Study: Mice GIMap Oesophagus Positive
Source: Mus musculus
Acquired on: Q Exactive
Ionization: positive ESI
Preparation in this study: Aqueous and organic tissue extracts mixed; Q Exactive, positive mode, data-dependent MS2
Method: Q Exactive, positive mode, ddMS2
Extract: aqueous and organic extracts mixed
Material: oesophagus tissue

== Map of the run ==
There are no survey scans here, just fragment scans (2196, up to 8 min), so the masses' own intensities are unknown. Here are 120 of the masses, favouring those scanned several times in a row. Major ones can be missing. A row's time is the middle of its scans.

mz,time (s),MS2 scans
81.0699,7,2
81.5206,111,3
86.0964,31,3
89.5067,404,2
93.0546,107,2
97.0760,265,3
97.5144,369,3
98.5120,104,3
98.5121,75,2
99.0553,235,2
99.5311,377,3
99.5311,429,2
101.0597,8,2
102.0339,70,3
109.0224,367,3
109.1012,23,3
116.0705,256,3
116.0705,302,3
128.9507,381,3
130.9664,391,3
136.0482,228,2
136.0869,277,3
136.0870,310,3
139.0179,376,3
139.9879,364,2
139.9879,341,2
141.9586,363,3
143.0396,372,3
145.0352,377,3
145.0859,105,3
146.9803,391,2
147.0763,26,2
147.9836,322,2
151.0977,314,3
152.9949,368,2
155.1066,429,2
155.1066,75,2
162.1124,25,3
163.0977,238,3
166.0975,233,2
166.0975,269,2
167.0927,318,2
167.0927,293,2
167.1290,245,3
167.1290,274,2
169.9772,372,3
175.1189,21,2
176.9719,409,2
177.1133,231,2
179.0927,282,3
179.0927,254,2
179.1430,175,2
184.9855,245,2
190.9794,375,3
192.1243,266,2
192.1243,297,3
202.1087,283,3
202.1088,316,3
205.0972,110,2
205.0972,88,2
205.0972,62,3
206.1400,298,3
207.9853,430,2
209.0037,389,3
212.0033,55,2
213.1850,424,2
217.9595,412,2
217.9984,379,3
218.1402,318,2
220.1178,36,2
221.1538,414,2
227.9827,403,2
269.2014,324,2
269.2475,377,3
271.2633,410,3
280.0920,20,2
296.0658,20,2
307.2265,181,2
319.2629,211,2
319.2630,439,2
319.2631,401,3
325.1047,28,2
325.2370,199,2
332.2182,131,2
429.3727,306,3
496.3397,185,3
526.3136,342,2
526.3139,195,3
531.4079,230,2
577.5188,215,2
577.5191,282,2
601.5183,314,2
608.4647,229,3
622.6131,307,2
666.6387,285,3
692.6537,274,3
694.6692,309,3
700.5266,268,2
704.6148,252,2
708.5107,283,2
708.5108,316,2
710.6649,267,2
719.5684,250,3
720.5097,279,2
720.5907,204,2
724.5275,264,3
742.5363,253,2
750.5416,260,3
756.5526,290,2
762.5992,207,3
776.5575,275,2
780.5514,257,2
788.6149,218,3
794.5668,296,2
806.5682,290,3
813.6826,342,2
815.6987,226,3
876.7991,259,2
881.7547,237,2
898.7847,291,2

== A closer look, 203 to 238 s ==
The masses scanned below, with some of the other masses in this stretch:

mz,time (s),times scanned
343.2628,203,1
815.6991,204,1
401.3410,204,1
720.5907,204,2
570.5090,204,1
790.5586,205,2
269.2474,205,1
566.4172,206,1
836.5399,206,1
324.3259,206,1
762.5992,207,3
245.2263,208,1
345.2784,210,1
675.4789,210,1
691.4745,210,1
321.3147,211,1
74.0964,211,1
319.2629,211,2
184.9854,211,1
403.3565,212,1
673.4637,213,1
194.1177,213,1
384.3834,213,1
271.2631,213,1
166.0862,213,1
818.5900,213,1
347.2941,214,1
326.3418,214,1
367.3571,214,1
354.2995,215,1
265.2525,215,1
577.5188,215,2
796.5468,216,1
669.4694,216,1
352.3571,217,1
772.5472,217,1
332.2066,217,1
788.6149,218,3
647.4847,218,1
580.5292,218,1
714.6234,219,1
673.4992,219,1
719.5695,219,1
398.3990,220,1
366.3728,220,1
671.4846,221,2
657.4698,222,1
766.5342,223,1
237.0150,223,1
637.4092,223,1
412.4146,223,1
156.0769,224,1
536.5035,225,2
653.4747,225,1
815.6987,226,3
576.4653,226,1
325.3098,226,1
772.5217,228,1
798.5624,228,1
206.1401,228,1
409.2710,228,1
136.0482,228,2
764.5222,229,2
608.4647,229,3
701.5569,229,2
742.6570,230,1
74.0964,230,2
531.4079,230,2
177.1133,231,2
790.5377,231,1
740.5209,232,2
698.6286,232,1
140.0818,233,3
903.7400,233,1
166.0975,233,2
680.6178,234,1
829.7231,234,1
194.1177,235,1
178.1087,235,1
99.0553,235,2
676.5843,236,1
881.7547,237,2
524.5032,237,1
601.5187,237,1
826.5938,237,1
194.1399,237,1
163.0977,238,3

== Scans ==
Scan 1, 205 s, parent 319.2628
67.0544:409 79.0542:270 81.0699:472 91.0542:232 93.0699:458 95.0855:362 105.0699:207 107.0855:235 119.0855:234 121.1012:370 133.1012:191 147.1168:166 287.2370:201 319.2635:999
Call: Precursor loses CH4O to 287.2370. Tentatively the lipid FA 20:3;O methyl ester (C21H36O3, [M+H-H2O]+). Confidence 0.74.

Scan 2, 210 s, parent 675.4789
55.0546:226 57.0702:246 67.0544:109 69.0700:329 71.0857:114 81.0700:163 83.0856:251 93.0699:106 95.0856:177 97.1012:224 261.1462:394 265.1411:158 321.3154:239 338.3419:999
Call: Fragments with one fitting formula: 97.1012 C7H13+, 83.0856 C6H11+, 69.0700 C5H9+, 57.0702 C4H9+, 55.0546 C4H7+.

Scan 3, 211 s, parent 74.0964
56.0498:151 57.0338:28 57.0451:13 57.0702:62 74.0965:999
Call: Precursor loses NH3 to 57.0702. Ion formula probably C4H12N+.

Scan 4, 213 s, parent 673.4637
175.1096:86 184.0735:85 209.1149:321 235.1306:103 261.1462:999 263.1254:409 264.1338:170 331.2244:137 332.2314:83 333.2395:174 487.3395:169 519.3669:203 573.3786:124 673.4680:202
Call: Formula candidates: C38H66NaO8+, score 0.29.

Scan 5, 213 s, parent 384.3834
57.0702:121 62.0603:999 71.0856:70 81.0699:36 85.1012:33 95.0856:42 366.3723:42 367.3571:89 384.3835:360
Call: N-acylethanolamine; NAE 22:0; C24H49NO2; [M+H]+.

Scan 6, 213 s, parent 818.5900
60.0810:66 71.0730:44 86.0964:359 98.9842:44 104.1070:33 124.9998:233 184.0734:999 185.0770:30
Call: Tentatively the lipid PC 36:2;O2 (C44H84NO10P, [M+H]+). Confidence 0.68.

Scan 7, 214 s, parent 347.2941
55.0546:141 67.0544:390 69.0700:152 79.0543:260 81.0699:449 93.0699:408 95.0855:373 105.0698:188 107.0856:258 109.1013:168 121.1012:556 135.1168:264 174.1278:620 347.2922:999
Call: Fragments with one fitting formula: 121.1012 C9H13+, 95.0855 C7H11+, 93.0699 C7H9+, 81.0699 C6H9+, 67.0544 C5H7+.

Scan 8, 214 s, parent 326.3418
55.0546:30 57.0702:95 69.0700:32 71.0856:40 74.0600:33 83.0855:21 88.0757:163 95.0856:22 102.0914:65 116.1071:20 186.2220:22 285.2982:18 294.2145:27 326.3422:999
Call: Tentatively henicosanamide, CCCCCCCCCCCCCCCCCCCCC(N)=O or a related isomer (C21H43NO, [M+H]+). Confidence 0.54. Likely class: Fatty Acyls.

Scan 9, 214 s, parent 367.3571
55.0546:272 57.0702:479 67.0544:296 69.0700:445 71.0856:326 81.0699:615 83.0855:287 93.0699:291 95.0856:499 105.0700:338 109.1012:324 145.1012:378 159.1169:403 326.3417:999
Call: Elutes with scan 5, and the two masses fit one molecule, C24H49NO2, as [M+H]+ there and [M+H-NH3]+ here. The ion is then C24H47O2+.

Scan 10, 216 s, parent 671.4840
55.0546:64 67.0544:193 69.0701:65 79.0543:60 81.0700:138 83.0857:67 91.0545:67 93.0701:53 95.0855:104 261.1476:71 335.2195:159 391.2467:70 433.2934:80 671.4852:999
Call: Ion formula probably C39H68NaO7+.

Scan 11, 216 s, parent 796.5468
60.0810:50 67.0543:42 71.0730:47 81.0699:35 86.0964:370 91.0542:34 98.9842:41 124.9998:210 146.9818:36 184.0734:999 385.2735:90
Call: Ion C44H79NO9P+, likely [M+H]+ of C44H78NO9P; structure open. Confidence 0.81. Likely class: Glycerophospholipids.

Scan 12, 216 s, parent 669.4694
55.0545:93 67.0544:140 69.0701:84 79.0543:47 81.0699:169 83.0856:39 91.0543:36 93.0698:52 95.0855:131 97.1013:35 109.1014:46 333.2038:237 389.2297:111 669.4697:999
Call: Ion formula probably C39H66NaO7+.

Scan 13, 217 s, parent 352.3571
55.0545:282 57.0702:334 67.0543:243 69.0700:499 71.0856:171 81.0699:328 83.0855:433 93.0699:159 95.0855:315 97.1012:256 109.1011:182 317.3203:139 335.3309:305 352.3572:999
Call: Precursor loses NH3 to 335.3309, H2O + NH3 to 317.3203. Ion C23H46NO+, likely [M+H]+ of C23H45NO; structure open. Confidence 0.93. Likely class: Fatty Acyls.

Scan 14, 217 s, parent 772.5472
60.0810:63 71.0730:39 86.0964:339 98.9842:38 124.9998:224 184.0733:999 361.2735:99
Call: Likely the lipid PC 34:3;O (C42H78NO9P, [M+H]+). Confidence 0.85.

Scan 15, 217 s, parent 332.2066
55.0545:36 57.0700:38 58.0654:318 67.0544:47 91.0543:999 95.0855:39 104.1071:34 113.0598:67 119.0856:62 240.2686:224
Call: Fragments with one fitting formula: 119.0856 C9H11+, 113.0598 C6H9O2+, 91.0543 C7H7+, 58.0654 C3H8N+. Formula candidates: C16H30NO6+, score 0.79.

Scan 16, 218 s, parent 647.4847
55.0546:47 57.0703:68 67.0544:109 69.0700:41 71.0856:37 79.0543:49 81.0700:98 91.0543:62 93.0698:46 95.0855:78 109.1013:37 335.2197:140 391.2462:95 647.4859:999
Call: Ion formula probably C37H68NaO7+. Confidence 0.56.

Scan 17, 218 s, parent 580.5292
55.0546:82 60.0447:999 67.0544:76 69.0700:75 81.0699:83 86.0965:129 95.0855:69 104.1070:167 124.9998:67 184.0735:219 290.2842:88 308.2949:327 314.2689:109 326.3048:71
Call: Ion formula probably C36H70NO4+. Confidence 0.76.

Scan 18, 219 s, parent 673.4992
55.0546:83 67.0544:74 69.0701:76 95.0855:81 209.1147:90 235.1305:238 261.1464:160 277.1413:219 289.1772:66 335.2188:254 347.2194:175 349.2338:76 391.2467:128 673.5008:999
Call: Ion formula probably C39H70NaO7+.

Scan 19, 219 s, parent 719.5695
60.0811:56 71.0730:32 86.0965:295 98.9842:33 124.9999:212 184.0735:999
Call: Ion C39H80N2O7P+, likely [M+H]+ of C39H79N2O7P; structure open. Confidence 0.87.

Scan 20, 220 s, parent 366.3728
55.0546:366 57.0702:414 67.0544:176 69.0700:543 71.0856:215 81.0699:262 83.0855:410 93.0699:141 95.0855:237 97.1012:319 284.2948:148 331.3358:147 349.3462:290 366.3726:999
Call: Precursor loses NH3 to 349.3462, H2O + NH3 to 331.3358. Ion C24H48NO+, likely [M+H]+ of C24H47NO; structure open. Confidence 0.95. Likely class: Fatty Acyls.

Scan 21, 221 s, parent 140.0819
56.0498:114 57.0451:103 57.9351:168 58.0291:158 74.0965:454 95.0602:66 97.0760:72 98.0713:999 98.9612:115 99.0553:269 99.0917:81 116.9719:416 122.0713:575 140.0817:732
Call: Precursor loses H2O to 122.0713, C2H2O to 98.0713. Ion C6H10N3O+, likely [M+H]+ of C6H9N3O; structure open. Confidence 0.72.

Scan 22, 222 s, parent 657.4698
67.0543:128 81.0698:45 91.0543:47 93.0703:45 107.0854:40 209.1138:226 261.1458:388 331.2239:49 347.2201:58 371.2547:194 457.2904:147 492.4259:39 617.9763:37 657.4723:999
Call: Ion formula probably C38H66NaO7+. This ion alone may not settle the call. Confidence 0.71.

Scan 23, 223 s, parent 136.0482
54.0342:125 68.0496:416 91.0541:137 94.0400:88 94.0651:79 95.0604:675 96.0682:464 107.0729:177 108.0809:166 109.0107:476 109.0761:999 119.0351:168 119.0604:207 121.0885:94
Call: The ion is C4H7N3NaO+. This ion alone may not settle the call.

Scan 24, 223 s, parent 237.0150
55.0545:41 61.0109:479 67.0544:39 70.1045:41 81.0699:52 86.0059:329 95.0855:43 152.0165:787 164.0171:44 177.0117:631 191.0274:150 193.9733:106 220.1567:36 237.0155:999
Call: [M+H]+ of C10H8N2OS2; best candidate, uncertain: 2-(4,5-dihydro-1,3-thiazol-2-yl)-1,3-benzothiazol-6-ol, Oc1ccc2nc(C3=NCCS3)sc2c1. Confidence 0.51.
Structure candidates for C10H8N2OS2 [M+H]+, most likely first:
2-(4,5-dihydro-1,3-thiazol-2-yl)-1,3-benzothiazol-6-ol, Oc1ccc2nc(C3=NCCS3)sc2c1 (0.51)
2-(4,5-dihydro-1,3-thiazol-2-yl)-1,2-benzothiazol-3-one, O=c1c2ccccc2sn1C1=NCCS1 (0.04)
2-(4,5-dihydro-1,3-thiazol-2-yl)-1,3-benzothiazol-4-ol, Oc1cccc2sc(C3=NCCS3)nc12 (0.04)
none of these (0.41)

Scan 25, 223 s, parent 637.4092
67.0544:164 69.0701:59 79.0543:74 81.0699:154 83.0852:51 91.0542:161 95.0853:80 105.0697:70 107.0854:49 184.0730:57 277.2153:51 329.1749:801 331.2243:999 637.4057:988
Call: Fragments with one fitting formula: 95.0853 C7H11+, 91.0542 C7H7+, 81.0699 C6H9+, 79.0543 C6H7+, 67.0544 C5H7+.

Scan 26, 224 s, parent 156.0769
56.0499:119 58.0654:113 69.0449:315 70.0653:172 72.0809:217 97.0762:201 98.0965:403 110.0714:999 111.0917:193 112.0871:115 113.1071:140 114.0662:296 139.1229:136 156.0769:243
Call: Precursor loses C2H2O to 114.0662, CO2 to 112.0871, CH2O2 to 110.0714. [M+H]+ of C6H9N3O2, probably histidine, NC(Cc1c[nH]cn1)C(=O)O. Confidence 0.71.
Structure candidates for C6H9N3O2 [M+H]+, most likely first:
histidine, NC(Cc1c[nH]cn1)C(=O)O (0.71)
none of these (0.29)

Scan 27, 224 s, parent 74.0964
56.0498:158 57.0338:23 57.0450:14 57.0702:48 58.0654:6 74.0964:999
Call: Precursor loses NH3 to 57.0702. Ion formula probably C4H12N+.

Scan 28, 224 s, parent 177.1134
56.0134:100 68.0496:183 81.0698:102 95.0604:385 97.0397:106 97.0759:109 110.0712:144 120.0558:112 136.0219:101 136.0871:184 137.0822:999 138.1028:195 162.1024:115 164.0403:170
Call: Ion formula probably C9H13N4+. A better scan would help confirm this. Confidence 0.86.

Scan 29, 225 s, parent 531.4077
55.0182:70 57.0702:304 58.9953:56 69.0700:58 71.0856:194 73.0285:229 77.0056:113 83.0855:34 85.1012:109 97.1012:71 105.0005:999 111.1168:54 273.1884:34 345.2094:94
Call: Likely CCCCCCCCCCCCOC(=O)CCSCCC(=O)OCCCCCCC(O)CCCCC or a close isomer (C30H58O5S, [M+H]+). Confidence 0.87. Likely class: Carboxylic acids and derivatives.

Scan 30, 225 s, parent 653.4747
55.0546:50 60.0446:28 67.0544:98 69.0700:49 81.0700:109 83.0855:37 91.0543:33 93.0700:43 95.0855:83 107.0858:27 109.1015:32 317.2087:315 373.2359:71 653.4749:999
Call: Ion formula probably C39H66NaO6+.

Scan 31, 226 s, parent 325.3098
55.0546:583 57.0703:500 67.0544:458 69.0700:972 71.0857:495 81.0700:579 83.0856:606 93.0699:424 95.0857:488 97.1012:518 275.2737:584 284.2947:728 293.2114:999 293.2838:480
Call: Precursor loses CH4O to 293.2838. The ion is C21H41O2+. Confidence 0.95. Likely class: Fatty Acyls.

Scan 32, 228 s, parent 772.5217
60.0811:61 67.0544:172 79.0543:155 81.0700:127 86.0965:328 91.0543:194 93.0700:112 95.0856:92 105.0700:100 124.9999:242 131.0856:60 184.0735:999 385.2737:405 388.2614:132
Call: Fragments with one fitting formula: 91.0543 C7H7+, 86.0965 C5H12N+, 81.0700 C6H9+, 79.0543 C6H7+, 67.0544 C5H7+.

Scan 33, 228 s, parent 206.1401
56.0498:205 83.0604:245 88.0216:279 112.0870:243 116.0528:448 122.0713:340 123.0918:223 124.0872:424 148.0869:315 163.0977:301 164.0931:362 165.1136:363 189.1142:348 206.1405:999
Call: Precursor loses NH3 to 189.1142, C3H6 to 164.0931. Ion formula probably C10H16N5+. Confidence 0.87.

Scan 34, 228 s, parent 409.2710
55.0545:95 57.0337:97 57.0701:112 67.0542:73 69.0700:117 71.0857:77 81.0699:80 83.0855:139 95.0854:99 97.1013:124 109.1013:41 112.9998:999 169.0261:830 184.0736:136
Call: Ion C20H42O6P+, likely [M+H]+ of C20H41O6P; structure open. Confidence 0.89.
Structure candidates for C20H41O6P [M+H]+, most likely first:
CCCCCCCCCCCCCCCC1OCC(COP(=O)(O)OC)O1 (in silico) (0.19)
none of these (0.81)

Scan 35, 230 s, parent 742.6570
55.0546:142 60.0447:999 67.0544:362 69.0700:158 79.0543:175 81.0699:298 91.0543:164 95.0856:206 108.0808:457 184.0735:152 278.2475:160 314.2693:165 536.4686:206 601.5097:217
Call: Fragments with one fitting formula: 108.0808 C7H10N+, 95.0856 C7H11+, 81.0699 C6H9+, 67.0544 C5H7+, 60.0447 C2H6NO+. Formula candidates: C44H88NO7+, score 0.83. The first would be C44H87NO7 as [M+H]+.

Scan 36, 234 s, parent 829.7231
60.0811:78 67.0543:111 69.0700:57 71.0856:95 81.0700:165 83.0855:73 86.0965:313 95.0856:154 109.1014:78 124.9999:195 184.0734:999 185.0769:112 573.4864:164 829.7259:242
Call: Fragments with one fitting formula: 95.0856 C7H11+, 86.0965 C5H12N+, 81.0700 C6H9+, 71.0856 C5H11+, 67.0543 C5H7+.

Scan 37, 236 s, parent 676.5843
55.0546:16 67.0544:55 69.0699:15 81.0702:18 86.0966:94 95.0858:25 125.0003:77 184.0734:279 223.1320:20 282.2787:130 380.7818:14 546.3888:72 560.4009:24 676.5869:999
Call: Fragments with one fitting formula: 95.0858 C7H11+, 86.0966 C5H12N+, 81.0702 C6H9+, 67.0544 C5H7+, 55.0546 C4H7+.

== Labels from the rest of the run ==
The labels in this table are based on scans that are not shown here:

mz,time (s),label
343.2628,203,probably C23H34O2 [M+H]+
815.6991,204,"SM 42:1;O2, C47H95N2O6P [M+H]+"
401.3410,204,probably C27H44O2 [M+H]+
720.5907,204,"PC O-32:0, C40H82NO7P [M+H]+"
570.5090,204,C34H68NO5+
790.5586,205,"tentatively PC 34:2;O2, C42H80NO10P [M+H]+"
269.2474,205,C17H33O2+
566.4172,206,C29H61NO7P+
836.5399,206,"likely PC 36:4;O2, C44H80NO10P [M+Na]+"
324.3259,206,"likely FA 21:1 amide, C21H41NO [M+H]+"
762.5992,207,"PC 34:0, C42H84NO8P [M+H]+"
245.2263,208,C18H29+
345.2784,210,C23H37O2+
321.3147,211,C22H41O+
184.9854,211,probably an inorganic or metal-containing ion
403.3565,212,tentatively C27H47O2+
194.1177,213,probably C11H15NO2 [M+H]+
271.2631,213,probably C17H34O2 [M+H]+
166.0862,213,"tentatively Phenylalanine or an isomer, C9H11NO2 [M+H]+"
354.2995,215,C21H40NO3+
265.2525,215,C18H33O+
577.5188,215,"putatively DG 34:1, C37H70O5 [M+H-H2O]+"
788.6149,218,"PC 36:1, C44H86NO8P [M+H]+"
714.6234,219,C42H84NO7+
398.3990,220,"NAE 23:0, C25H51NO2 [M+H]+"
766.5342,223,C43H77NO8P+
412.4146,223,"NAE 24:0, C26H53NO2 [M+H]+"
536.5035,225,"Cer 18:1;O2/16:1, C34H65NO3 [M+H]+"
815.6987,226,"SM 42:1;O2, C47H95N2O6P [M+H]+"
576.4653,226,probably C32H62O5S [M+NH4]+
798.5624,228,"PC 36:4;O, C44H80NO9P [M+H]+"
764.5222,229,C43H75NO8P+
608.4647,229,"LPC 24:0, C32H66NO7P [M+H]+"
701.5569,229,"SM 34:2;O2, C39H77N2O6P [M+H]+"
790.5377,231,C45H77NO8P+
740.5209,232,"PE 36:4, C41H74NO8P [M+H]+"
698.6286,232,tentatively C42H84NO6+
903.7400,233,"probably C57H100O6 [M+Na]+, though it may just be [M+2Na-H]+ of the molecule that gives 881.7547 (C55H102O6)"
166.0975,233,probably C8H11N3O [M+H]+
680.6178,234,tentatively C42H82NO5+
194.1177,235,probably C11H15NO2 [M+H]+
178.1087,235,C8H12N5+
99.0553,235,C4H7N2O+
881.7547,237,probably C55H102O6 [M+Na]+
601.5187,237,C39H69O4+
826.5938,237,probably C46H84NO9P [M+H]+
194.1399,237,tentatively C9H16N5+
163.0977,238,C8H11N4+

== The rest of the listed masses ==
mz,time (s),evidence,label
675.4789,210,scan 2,not assigned
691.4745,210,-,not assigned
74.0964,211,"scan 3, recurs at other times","tentatively C4H12N+ (perhaps background, or a peak's tail)"
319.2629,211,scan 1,"tentatively FA 20:3;O methyl ester, C21H36O3 [M+H-H2O]+"
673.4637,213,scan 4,not assigned
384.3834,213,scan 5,"NAE 22:0, C24H49NO2 [M+H]+"
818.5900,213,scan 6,"tentatively PC 36:2;O2, C44H84NO10P [M+H]+"
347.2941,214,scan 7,not assigned
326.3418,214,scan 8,"tentatively henicosanamide or an isomer, C21H43NO [M+H]+, usually a lab contaminant"
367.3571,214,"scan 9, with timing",probably [M+H-NH3]+ of the molecule that gives 384.3834 (NAE 22:0)
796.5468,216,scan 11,probably C44H78NO9P [M+H]+
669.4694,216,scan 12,tentatively C39H66NaO7+
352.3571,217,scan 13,probably C23H45NO [M+H]+
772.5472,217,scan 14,"likely PC 34:3;O, C42H78NO9P [M+H]+"
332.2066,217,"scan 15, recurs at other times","not assigned (perhaps background, or a peak's tail)"
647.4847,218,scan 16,tentatively C37H68NaO7+
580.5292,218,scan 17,tentatively C36H70NO4+
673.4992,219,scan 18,tentatively C39H70NaO7+
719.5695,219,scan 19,probably C39H79N2O7P [M+H]+
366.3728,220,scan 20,probably C24H47NO [M+H]+
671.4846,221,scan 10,tentatively C39H68NaO7+
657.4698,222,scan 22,tentatively C38H66NaO7+
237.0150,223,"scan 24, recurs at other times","tentatively 2-(4,5-dihydro-1,3-thiazol-2-yl)-1,3-benzothiazol-6-ol, C10H8N2OS2 [M+H]+ (perhaps background, or a peak's tail)"
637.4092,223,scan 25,not assigned
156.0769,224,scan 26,"likely histidine, C6H9N3O2 [M+H]+"
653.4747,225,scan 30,tentatively C39H66NaO6+
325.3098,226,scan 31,C21H41O2+
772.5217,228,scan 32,not assigned
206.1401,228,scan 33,tentatively C10H16N5+
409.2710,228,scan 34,probably C20H41O6P [M+H]+
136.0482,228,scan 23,probably C4H7N3NaO+
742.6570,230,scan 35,not assigned
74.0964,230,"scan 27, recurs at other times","tentatively C4H12N+ (perhaps background, or a peak's tail)"
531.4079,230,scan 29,"likely CCCCCCCCCCCCOC(=O)CCSCCC(=O)OCCCCCCC(O)CCCCC or an isomer, C30H58O5S [M+H]+, usually a lab contaminant"
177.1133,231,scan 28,tentatively C9H13N4+
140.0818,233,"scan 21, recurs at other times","probably C6H9N3O [M+H]+ (perhaps background, or a peak's tail)"
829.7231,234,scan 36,not assigned
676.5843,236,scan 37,not assigned
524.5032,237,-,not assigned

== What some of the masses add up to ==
- At 213 s, 2 masses probably come from one molecule, NAE 22:0 (C24H49NO2): 384.3834 [M+H]+ and 367.3571 [M+H-NH3]+.